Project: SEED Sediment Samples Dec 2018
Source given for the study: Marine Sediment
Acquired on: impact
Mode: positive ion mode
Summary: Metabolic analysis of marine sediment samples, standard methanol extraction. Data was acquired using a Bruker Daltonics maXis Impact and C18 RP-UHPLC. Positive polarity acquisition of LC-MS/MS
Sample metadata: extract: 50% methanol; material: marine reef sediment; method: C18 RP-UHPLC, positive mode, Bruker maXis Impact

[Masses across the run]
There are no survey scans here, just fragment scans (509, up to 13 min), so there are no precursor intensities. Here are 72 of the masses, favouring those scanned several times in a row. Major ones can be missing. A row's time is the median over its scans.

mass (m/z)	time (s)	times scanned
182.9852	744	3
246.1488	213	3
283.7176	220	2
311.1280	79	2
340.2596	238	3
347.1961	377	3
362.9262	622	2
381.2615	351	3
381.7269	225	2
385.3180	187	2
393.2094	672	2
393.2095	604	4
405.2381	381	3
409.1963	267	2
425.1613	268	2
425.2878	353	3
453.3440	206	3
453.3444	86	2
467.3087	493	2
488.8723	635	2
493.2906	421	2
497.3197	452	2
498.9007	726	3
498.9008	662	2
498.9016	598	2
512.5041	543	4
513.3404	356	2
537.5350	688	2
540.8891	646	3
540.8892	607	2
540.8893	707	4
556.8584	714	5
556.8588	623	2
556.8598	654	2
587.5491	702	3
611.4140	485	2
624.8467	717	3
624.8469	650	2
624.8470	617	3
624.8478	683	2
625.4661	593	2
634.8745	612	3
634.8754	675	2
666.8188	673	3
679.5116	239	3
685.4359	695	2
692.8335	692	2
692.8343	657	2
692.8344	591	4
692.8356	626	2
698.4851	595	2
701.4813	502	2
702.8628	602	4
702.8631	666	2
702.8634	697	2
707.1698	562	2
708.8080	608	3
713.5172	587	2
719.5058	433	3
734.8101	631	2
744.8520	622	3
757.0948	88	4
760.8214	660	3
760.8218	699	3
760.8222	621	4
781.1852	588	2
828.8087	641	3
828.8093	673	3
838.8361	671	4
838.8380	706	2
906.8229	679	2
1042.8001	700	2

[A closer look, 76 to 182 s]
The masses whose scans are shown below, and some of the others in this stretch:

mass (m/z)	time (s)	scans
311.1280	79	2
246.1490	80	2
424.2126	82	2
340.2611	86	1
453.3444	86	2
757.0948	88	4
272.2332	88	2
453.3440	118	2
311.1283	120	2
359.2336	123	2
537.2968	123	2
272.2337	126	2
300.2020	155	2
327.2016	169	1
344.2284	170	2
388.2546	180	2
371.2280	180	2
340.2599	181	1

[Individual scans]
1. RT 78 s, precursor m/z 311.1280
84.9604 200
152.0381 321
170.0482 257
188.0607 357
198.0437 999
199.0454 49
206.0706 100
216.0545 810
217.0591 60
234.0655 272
Likely calcium adduct ion: CaC13H23N2O4+.

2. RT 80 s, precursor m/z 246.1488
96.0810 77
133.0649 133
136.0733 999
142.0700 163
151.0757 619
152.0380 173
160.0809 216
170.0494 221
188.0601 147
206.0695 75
Unknown.

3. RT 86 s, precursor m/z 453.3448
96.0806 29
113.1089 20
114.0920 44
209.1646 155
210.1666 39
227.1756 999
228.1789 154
Best ion formula, uncertain: C24H45N4O4+.

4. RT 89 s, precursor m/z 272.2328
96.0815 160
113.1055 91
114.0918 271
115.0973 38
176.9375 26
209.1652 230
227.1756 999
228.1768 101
Precursor loses C2H7N to 227.1756. Tentative formulas, best first: C14H30N3O2+, score 0.50. The first would be C14H29N3O2 as [M+H]+. Under C14H30N3O2+: assigned ions: 227.1756 C12H23N2O2+, 209.1652 C12H21N2O+, 114.0918 C6H12NO+, 96.0815 C6H10N+.

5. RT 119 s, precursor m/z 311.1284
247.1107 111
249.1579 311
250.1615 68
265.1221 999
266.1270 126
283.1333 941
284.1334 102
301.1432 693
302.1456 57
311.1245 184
Precursor loses CO to 283.1333, CH2O2 to 265.1221. Best ion formula, uncertain: C19H19O4+.

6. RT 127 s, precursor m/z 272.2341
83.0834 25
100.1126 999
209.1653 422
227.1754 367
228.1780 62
Precursor loses C2H7N to 227.1754.

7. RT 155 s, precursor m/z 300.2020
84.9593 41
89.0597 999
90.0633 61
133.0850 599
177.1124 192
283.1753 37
Tentatively Hexaethylene glycol, OCCOCCOCCOCCOCCOCCO (C12H26O7, [M+NH4]+). Another ion of the same compound would help confirm this.

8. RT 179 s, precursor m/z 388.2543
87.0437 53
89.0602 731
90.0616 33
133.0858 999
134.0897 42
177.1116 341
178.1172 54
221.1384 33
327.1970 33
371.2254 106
Fragment formulas: 177.1116 C8H17O4+, 133.0858 C6H13O3+, 89.0602 C4H9O2+, 87.0437 C4H7O2+. [M+NH4]+ of C16H34O9, probably Octaethylene glycol, OCCOCCOCCOCCOCCOCCOCCOCCO. Class: Organooxygen compounds.
Structure candidates for C16H34O9 [M+NH4]+, most likely first: 0.89 Octaethylene glycol, OCCOCCOCCOCCOCCOCCOCCOCCO | 0.11 none of these

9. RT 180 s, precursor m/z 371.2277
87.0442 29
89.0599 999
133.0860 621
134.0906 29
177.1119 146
Comes out with scan 8, and the two masses fit one molecule, C16H34O9, as [M+NH4]+ there and [M+H]+ here. Assigned ions: 133.0860 C6H13O3+, 89.0599 C4H9O2+. C16H34O9, seen as [M+H]+; assigned to Octaethylene glycol, OCCOCCOCCOCCOCCOCCOCCOCCO.
Structure candidates for C16H34O9 [M+H]+, most likely first: 0.92 Octaethylene glycol, OCCOCCOCCOCCOCCOCCOCCOCCO | 0.08 none of these

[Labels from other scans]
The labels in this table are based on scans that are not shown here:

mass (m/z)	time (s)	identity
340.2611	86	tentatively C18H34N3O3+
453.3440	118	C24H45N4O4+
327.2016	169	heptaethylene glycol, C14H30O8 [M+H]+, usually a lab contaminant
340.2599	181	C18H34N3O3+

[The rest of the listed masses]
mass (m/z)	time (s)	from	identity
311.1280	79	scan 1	probably a calcium adduct ion
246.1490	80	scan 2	not assigned
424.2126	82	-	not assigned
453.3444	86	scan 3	tentatively C24H45N4O4+
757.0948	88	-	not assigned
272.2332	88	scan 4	not assigned
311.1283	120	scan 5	tentatively C19H19O4+
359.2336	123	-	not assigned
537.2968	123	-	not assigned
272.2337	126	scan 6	not assigned
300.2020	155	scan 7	tentatively Hexaethylene glycol, C12H26O7 [M+NH4]+, usually a lab contaminant
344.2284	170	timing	probably [M+NH4]+ of the molecule that gives 327.2016 (heptaethylene glycol), usually a lab contaminant
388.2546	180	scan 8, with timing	probably [M+NH4]+ of the molecule that gives 371.2280 (Octaethylene glycol), usually a lab contaminant
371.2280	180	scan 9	Octaethylene glycol, C16H34O9 [M+H]+, usually a lab contaminant

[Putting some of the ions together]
- At 169 s, 2 masses probably come from one molecule, heptaethylene glycol (C14H30O8), usually a lab contaminant: 327.2016 [M+H]+ and 344.2284 [M+NH4]+.
- At 180 s, 2 masses probably come from one molecule, Octaethylene glycol (C16H34O9), usually a lab contaminant: 371.2280 [M+H]+ and 388.2546 [M+NH4]+.